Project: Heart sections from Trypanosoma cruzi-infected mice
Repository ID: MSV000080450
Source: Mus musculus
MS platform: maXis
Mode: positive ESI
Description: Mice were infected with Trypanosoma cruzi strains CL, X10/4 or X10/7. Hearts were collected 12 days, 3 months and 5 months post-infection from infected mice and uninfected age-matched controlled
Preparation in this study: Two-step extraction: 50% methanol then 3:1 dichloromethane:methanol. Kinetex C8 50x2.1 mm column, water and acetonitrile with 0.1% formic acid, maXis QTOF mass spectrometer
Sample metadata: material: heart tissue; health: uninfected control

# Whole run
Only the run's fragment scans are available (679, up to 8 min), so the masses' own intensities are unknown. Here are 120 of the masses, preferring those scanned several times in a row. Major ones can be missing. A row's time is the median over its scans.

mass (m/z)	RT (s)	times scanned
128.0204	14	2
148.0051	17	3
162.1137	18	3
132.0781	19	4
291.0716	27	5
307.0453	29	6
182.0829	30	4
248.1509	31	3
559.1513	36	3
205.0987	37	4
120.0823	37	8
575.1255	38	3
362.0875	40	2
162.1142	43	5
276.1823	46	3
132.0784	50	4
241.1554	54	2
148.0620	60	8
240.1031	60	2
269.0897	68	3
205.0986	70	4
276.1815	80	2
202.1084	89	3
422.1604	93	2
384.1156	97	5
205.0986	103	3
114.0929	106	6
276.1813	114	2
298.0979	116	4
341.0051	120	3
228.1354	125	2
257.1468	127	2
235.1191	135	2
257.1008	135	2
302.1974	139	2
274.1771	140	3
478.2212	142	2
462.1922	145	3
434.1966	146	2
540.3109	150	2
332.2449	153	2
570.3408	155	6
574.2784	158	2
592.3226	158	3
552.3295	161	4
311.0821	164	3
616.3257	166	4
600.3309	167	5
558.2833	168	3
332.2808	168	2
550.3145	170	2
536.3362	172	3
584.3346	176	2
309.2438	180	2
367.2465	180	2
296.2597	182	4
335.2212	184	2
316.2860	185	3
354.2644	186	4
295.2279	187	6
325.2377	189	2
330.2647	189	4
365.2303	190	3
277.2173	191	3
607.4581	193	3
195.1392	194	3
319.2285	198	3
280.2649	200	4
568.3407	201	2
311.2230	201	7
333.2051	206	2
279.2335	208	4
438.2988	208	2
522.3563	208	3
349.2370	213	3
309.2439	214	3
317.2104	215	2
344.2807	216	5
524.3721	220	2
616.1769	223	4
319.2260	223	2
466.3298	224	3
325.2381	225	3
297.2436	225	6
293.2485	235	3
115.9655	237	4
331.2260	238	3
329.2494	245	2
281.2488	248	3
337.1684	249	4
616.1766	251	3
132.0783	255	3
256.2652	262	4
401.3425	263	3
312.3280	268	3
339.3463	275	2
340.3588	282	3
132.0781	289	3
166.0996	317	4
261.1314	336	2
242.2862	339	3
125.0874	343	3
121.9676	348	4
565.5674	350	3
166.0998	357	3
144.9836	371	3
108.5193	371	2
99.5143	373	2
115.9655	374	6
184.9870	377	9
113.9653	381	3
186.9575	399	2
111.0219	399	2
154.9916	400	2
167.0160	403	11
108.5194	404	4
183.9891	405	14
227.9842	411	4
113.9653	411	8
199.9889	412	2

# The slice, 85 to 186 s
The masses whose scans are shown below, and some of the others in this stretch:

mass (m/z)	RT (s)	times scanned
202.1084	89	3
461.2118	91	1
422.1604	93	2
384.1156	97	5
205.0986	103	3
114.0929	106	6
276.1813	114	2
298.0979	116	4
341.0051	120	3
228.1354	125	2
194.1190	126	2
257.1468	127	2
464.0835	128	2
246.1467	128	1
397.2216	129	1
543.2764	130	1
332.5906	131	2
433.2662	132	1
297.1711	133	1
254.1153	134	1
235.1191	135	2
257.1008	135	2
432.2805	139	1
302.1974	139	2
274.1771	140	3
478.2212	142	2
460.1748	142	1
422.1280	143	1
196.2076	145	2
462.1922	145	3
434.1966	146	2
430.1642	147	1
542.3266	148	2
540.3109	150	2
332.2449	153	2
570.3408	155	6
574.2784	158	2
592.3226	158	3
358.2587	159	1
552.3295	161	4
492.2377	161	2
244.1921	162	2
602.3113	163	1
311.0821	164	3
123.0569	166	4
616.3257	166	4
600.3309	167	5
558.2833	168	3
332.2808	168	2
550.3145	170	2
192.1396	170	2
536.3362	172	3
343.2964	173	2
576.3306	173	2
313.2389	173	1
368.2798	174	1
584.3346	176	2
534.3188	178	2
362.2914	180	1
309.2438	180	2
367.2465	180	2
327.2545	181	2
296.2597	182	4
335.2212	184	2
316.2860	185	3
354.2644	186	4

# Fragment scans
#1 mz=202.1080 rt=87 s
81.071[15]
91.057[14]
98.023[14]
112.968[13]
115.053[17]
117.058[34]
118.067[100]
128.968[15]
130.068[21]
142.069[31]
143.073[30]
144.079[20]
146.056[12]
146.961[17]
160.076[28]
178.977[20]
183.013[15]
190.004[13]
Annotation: Tentative composition C9H16NO4+. This scan alone may not settle the call.

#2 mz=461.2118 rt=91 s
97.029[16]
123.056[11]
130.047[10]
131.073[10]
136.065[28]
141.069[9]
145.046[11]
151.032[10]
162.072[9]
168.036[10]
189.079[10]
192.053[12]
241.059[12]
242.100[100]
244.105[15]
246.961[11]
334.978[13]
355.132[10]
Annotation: Tentative composition C18H34N2NaO10+. Another ion of the same compound would help confirm this. Confidence 0.62.
Annotated peaks:
  355.132 = C10H24N2NaO10+
  192.053 = C6H10NO6+
  189.079 = C8H13O5+
  131.073 = C6H11O3+
  130.047 = C3H9NNaO3+
  97.029 = C5H5O2+

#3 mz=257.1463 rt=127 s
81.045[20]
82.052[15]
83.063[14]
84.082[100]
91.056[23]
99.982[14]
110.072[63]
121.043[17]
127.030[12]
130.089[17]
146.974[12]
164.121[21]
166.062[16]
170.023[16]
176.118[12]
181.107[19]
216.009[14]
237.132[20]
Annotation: Fragments with one fitting formula: 84.082 C5H10N+, 83.063 C4H7N2+. Commonly read as 84.082 (lysine or pipecolate immonium), though other structures fit.

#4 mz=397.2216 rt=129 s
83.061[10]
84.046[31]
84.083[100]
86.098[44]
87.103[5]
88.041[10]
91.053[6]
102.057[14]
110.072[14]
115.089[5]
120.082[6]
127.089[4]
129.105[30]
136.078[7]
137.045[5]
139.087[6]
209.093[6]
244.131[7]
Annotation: Fragments with one fitting formula: 115.089 C5H11N2O+, 102.057 C4H8NO2+, 88.041 C3H6NO2+, 86.098 C5H12N+, 84.083 C5H10N+, 84.046 C4H6NO+. Commonly read as 86.098 (leucine or isoleucine immonium), 84.083 (lysine or pipecolate immonium), 84.046 (glutamate or glutamine fragment), though other structures fit.

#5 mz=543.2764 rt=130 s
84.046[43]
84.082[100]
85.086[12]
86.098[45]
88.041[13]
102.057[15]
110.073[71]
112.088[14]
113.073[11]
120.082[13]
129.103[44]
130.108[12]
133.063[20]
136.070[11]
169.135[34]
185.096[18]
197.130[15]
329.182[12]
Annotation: Fragments with one fitting formula: 113.073 C5H9N2O+, 102.057 C4H8NO2+, 88.041 C3H6NO2+, 86.098 C5H12N+, 84.082 C5H10N+, 84.046 C4H6NO+. Commonly read as 84.082 (lysine or pipecolate immonium), 84.046 (glutamate or glutamine fragment), though other structures fit.

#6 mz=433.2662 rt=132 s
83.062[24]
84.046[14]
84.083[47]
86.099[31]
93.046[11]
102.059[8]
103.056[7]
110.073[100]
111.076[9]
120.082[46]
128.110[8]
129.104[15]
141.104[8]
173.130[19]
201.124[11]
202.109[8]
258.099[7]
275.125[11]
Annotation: Fragments with one fitting formula: 86.099 C5H12N+, 84.083 C5H10N+, 84.046 C4H6NO+, 83.062 C4H7N2+. Commonly read as 86.099 (leucine or isoleucine immonium), 84.083 (lysine or pipecolate immonium), though other structures fit.

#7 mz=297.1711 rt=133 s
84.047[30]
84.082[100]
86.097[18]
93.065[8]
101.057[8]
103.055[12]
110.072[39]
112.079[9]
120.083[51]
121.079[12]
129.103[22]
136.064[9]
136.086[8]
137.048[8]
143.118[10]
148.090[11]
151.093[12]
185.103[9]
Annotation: Fragments with one fitting formula: 112.079 C6H10NO+, 86.097 C5H12N+, 84.082 C5H10N+, 84.047 C4H6NO+. Commonly read as 86.097 (leucine or isoleucine immonium), 84.082 (lysine or pipecolate immonium), 84.047 (glutamate or glutamine fragment), though other structures fit. Ranked ion formulas (unconfirmed): C17H21N4O+, score 0.22.

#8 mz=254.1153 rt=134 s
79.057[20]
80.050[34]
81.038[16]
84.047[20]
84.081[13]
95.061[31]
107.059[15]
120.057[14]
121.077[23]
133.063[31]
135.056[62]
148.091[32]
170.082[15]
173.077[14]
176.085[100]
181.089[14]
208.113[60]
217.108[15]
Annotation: Tentative composition C11H16N3O4+. This scan alone may not settle the call.

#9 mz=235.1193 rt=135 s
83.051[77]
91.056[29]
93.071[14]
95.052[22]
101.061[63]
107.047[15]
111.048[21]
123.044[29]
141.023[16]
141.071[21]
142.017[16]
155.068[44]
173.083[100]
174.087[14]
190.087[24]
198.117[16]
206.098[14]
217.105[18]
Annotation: Ranked ion formulas (unconfirmed): C11H15N4O2+, score 0.24. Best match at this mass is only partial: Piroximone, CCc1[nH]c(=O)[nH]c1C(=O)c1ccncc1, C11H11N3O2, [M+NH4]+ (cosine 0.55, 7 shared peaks).

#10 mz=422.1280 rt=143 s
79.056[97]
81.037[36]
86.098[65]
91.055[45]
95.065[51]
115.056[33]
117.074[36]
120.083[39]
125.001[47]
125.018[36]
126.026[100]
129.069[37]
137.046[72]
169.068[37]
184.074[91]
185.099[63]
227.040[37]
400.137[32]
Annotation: Fragments with one fitting formula: 86.098 C5H12N+, 79.056 C6H7+.

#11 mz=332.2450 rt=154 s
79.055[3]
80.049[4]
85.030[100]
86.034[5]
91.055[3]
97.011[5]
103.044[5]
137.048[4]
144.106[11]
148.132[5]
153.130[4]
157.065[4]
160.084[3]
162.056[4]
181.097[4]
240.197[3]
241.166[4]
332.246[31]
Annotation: Composition C17H34NO5+; not identified further. Confidence 0.99. Class: Fatty Acyls.
Annotated peaks:
  332.246 = C17H34NO5+ precursor
  157.065 = C11H9O+
  153.130 = C10H17O+
  85.030 = C4H5O2+
  80.049 = C5H6N+

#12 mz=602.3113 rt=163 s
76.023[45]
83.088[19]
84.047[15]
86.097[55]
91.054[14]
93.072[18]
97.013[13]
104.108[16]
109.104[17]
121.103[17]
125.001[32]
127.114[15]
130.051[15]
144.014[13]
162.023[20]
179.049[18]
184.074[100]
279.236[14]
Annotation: Fragments with one fitting formula: 109.104 C8H13+, 104.108 C5H14NO+, 93.072 C7H9+, 86.097 C5H12N+, 83.088 C6H11+. Commonly read as 104.108 (choline), though other structures fit.

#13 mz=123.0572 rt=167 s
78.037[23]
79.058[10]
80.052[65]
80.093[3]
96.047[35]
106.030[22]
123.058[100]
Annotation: Composition C6H7N2O+; not identified further. This scan alone may not settle the call.

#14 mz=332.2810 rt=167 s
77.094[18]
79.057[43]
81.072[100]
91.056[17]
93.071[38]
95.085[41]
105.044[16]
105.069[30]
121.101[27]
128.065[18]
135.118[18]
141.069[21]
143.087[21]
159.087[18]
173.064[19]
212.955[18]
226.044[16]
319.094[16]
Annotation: Tentative composition C18H38NO4+. This scan alone may not settle the call. Confidence 0.79.
Annotated peaks:
  143.087 = C11H11+
  135.118 = C10H15+
  121.101 = C9H13+
  105.069 = C8H9+
  95.085 = C7H11+
  93.071 = C7H9+
  91.056 = C7H7+
  81.072 = C6H9+
  79.057 = C6H7+

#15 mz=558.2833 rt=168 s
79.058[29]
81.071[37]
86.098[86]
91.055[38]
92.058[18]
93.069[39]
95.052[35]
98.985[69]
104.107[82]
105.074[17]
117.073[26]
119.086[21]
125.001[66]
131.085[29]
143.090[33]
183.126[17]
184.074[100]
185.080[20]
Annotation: Fragments with one fitting formula: 104.107 C5H14NO+, 95.052 C6H7O+, 86.098 C5H12N+, 81.071 C6H9+. Commonly read as 104.107 (choline), though other structures fit.

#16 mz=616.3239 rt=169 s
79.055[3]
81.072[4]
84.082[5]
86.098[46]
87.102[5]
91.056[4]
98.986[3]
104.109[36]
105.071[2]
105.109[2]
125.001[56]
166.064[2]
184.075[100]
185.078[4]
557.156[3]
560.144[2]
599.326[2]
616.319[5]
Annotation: Tentatively the lipid LPC 22:6;O3 (C30H50NO10P, [M+H]+). Confidence 0.65.
Annotated peaks:
  184.075 = C5H15NO4P+
  125.001 = C2H6O4P+
  104.109 = C5H14NO+
  86.098 = C5H12N+
  84.082 = C5H10N+
  81.072 = C6H9+

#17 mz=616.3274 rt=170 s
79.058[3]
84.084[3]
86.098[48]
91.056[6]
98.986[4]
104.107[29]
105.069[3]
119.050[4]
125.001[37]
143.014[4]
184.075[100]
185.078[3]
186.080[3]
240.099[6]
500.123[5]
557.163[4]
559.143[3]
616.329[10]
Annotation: C30H51NO10P+; most likely C30H50NO10P as [M+H]+. No structure assigned. Confidence 0.72. Class: Glycerophospholipids.
Chance of each structure for C30H50NO10P [M+H]+:
  CCCCCC(O)C=CC1C(=O)C=CC1CC=CCCCC(=O)OC(COC(C)=O)COP(=O)([O-])OCC[N+](C)(C)C, p=0.06
  CCCCCC(O)C=CC1C(=O)C=CC1CC=CCCCC(=O)OCC(COP(=O)([O-])OCC[N+](C)(C)C)OC(C)=O, p=0.06
  none of these, p=0.88
Annotated peaks:
  616.329 = C30H51NO10P+ precursor
  184.075 = C5H15NO4P+
  125.001 = C2H6O4P+
  104.107 = C5H14NO+
  98.986 = H4O4P+
  91.056 = C7H7+
  86.098 = C5H12N+

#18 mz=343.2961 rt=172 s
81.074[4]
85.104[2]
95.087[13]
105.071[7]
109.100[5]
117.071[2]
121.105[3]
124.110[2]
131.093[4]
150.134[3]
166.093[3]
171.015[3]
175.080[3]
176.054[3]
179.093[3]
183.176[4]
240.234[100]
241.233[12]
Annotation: Composition C19H39N2O3+; not identified further. Confidence 0.99. Class: Carboxylic acids and derivatives.
Annotated peaks:
  240.234 = C15H30NO+
  183.176 = C12H23O+
  109.100 = C8H13+
  105.071 = C8H9+
  95.087 = C7H11+

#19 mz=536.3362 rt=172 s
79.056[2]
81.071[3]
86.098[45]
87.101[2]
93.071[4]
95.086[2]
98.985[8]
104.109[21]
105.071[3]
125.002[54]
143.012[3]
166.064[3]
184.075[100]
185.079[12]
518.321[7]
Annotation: C26H51NO8P+; most likely C26H50NO8P as [M+H]+. No structure assigned. Confidence 0.99. Class: Glycerophospholipids.
Annotated peaks:
  184.075 = C5H15NO4P+
  125.002 = C2H6O4P+
  104.109 = C5H14NO+
  98.985 = H4O4P+
  86.098 = C5H12N+

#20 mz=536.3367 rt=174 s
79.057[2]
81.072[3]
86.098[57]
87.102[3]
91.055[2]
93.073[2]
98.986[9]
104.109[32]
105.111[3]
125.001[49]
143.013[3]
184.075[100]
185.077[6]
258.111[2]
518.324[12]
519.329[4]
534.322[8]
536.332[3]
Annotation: C26H51NO8P+; most likely C26H50NO8P as [M+H]+. No structure assigned. Confidence 0.99. Class: Glycerophospholipids.
Annotated peaks:
  518.324 = C26H49NO7P+ loss of H2O
  125.001 = C2H6O4P+
  104.109 = C5H14NO+
  98.986 = H4O4P+
  86.098 = C5H12N+

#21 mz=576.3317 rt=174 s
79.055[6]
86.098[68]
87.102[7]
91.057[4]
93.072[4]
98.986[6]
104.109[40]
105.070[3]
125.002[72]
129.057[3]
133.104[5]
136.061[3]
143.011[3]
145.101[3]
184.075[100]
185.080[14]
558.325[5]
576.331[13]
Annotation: C28H51NO9P+; most likely C28H50NO9P as [M+H]+. No structure assigned. Confidence 0.93. Class: Glycerophospholipids.
Annotated peaks:
  576.331 = C28H51NO9P+ precursor
  558.325 = C28H49NO8P+ loss of H2O
  184.075 = C5H15NO4P+
  133.104 = C10H13+
  125.002 = C2H6O4P+
  104.109 = C5H14NO+
  98.986 = H4O4P+
  93.072 = C7H9+
  86.098 = C5H12N+
  79.055 = C6H7+

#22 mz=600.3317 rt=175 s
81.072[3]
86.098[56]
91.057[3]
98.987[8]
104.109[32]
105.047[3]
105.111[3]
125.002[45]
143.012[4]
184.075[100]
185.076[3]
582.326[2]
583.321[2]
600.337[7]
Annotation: C30H51NO9P+; most likely C30H50NO9P as [M+H]+. No structure assigned. Confidence 0.72. Class: Glycerophospholipids.
Annotated peaks:
  600.337 = C30H51NO9P+ precursor
  184.075 = C5H15NO4P+
  125.002 = C2H6O4P+
  104.109 = C5H14NO+
  98.987 = H4O4P+
  86.098 = C5H12N+

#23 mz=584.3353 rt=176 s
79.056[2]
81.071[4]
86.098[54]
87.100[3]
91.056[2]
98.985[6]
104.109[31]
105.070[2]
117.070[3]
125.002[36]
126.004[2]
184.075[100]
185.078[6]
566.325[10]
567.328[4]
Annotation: Tentatively the lipid LPC 22:6;O (C30H50NO8P, [M+H]+). Confidence 0.59.
Annotated peaks:
  566.325 = C30H49NO7P+ loss of H2O
  184.075 = C5H15NO4P+
  125.002 = C2H6O4P+
  104.109 = C5H14NO+
  98.985 = H4O4P+
  86.098 = C5H12N+
  81.071 = C6H9+

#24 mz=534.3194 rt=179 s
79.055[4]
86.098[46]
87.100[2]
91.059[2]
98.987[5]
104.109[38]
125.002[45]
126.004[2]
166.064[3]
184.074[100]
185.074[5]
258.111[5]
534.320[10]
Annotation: Tentatively the lipid PC 18:2 (C26H48NO8P, [M+H]+). Confidence 0.70.
Annotated peaks:
  534.320 = C26H49NO8P+ precursor
  258.111 = C8H21NO6P+
  184.074 = C5H15NO4P+
  125.002 = C2H6O4P+
  104.109 = C5H14NO+
  86.098 = C5H12N+

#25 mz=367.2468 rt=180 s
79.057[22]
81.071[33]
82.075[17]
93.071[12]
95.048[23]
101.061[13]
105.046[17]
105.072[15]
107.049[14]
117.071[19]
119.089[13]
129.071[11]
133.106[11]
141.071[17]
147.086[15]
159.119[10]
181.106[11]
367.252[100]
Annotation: Likely the lipid FA 18:1;O3 methyl ester (C19H36O5, [M+Na]+). Another ion of the same compound would help confirm this. Confidence 0.73.
Annotated peaks:
  367.252 = C19H36NaO5+ precursor
  159.119 = C12H15+
  141.071 = C11H9+
  129.071 = C10H9+
  117.071 = C9H9+
  105.072 = C8H9+
  101.061 = C5H9O2+
  93.071 = C7H9+
  81.071 = C6H9+
  79.057 = C6H7+

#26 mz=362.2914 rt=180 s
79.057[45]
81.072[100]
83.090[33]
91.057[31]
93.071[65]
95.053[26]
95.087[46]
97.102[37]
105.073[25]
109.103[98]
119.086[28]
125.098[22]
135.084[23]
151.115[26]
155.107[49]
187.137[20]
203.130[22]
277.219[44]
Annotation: Comes out with scan 25, and the two masses fit one molecule, C19H36O5, as [M+Na]+ there and [M+NH4]+ here. Likely the lipid FA 18:1;O3 methyl ester (C19H36O5, [M+NH4]+). Confidence 0.76.
Annotated peaks:
  277.219 = C18H29O2+
  203.130 = C10H19O4+
  155.107 = C9H15O2+
  125.098 = C8H13O+
  119.086 = C9H11+
  109.103 = C8H13+
  97.102 = C7H13+
  95.087 = C7H11+
  93.071 = C7H9+
  91.057 = C7H7+
  81.072 = C6H9+

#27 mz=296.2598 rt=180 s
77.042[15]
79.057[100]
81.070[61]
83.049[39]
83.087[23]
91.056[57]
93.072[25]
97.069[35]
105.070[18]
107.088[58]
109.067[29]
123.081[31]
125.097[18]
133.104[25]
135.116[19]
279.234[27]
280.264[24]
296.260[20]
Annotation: Tentative composition C18H34NO2+. Confidence 0.84.
Annotated peaks:
  296.260 = C18H34NO2+ precursor
  279.234 = C18H31O2+ loss of NH3
  125.097 = C8H13O+
  123.081 = C8H11O+
  109.067 = C7H9O+
  107.088 = C8H11+
  105.070 = C8H9+
  93.072 = C7H9+
  91.056 = C7H7+
  83.087 = C6H11+
  83.049 = C5H7O+
  81.070 = C6H9+
  79.057 = C6H7+

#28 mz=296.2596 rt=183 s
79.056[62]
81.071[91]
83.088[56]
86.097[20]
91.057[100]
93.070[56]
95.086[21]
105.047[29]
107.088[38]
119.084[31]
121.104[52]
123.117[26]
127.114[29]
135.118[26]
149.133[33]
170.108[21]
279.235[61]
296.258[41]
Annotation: Tentative composition C18H34NO2+. Confidence 0.87.
Annotated peaks:
  296.258 = C18H34NO2+ precursor
  279.235 = C18H31O2+ loss of NH3
  149.133 = C11H17+
  135.118 = C10H15+
  127.114 = C8H15O+
  123.117 = C9H15+
  121.104 = C9H13+
  107.088 = C8H11+
  95.086 = C7H11+
  93.070 = C7H9+
  91.057 = C7H7+
  86.097 = C5H12N+
  83.088 = C6H11+
  81.071 = C6H9+
  79.056 = C6H7+

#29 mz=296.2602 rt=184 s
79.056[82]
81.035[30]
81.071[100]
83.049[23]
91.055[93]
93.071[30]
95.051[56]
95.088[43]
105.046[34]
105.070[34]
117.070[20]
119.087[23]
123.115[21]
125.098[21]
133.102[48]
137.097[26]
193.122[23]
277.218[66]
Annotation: Tentative composition C18H34NO2+. Confidence 0.87.
Annotated peaks:
  137.097 = C9H13O+
  133.102 = C10H13+
  125.098 = C8H13O+
  119.087 = C9H11+
  117.070 = C9H9+
  105.070 = C8H9+
  95.088 = C7H11+
  95.051 = C6H7O+
  93.071 = C7H9+
  91.055 = C7H7+
  83.049 = C5H7O+
  81.071 = C6H9+
  81.035 = C5H5O+
  79.056 = C6H7+

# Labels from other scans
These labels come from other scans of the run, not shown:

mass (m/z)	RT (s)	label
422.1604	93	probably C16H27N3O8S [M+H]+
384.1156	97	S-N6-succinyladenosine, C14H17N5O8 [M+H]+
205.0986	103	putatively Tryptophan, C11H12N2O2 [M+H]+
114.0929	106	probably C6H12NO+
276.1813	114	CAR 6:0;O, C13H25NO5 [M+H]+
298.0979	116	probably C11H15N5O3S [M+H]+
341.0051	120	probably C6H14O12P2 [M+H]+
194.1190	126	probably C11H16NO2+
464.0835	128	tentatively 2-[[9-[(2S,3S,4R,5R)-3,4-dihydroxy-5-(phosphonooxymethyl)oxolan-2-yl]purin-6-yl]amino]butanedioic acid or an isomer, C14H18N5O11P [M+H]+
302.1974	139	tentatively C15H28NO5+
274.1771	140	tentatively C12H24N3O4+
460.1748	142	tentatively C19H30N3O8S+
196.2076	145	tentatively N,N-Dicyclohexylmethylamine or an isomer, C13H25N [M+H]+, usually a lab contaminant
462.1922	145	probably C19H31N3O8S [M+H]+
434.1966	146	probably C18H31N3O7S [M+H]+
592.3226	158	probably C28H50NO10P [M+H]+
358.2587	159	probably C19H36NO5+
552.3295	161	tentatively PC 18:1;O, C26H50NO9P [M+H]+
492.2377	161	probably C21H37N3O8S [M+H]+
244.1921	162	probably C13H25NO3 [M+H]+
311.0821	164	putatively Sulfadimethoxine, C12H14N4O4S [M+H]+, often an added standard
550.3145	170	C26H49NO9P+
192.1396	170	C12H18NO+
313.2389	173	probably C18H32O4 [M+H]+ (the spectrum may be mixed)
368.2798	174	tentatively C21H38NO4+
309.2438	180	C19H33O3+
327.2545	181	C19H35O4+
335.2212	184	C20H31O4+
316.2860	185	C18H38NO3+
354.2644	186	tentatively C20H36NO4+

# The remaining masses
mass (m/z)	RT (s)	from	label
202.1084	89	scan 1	tentatively C9H16NO4+
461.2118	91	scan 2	tentatively C18H34N2NaO10+
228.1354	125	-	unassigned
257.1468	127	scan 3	unassigned
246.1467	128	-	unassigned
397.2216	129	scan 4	unassigned
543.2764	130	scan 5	unassigned
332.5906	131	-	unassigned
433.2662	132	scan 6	unassigned
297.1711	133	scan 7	unassigned
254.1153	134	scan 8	tentatively C11H16N3O4+
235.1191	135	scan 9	unassigned
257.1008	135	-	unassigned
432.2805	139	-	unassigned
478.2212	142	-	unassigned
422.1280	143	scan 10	unassigned
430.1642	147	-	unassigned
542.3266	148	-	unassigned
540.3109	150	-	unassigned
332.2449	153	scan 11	C17H34NO5+
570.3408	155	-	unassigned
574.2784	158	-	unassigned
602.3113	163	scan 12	unassigned
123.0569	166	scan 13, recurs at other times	probably C6H7N2O+ (perhaps background, or a peak's tail)
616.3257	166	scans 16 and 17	tentatively LPC 22:6;O3, C30H50NO10P [M+H]+
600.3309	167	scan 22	probably C30H50NO9P [M+H]+
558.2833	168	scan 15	unassigned
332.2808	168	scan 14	tentatively C18H38NO4+
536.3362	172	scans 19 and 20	probably C26H50NO8P [M+H]+
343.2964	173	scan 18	C19H39N2O3+
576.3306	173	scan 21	probably C28H50NO9P [M+H]+
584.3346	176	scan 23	tentatively LPC 22:6;O, C30H50NO8P [M+H]+
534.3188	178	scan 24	tentatively PC 18:2, C26H48NO8P [M+H]+
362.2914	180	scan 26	likely FA 18:1;O3 methyl ester, C19H36O5 [M+NH4]+
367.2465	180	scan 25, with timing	probably [M+Na]+ of the molecule that gives 362.2914 (likely FA 18:1;O3 methyl ester)
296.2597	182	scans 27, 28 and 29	tentatively C18H34NO2+

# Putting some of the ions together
- At 180 s, 2 masses probably come from one molecule, likely FA 18:1;O3 methyl ester (C19H36O5): 362.2914 [M+NH4]+ and 367.2465 [M+Na]+.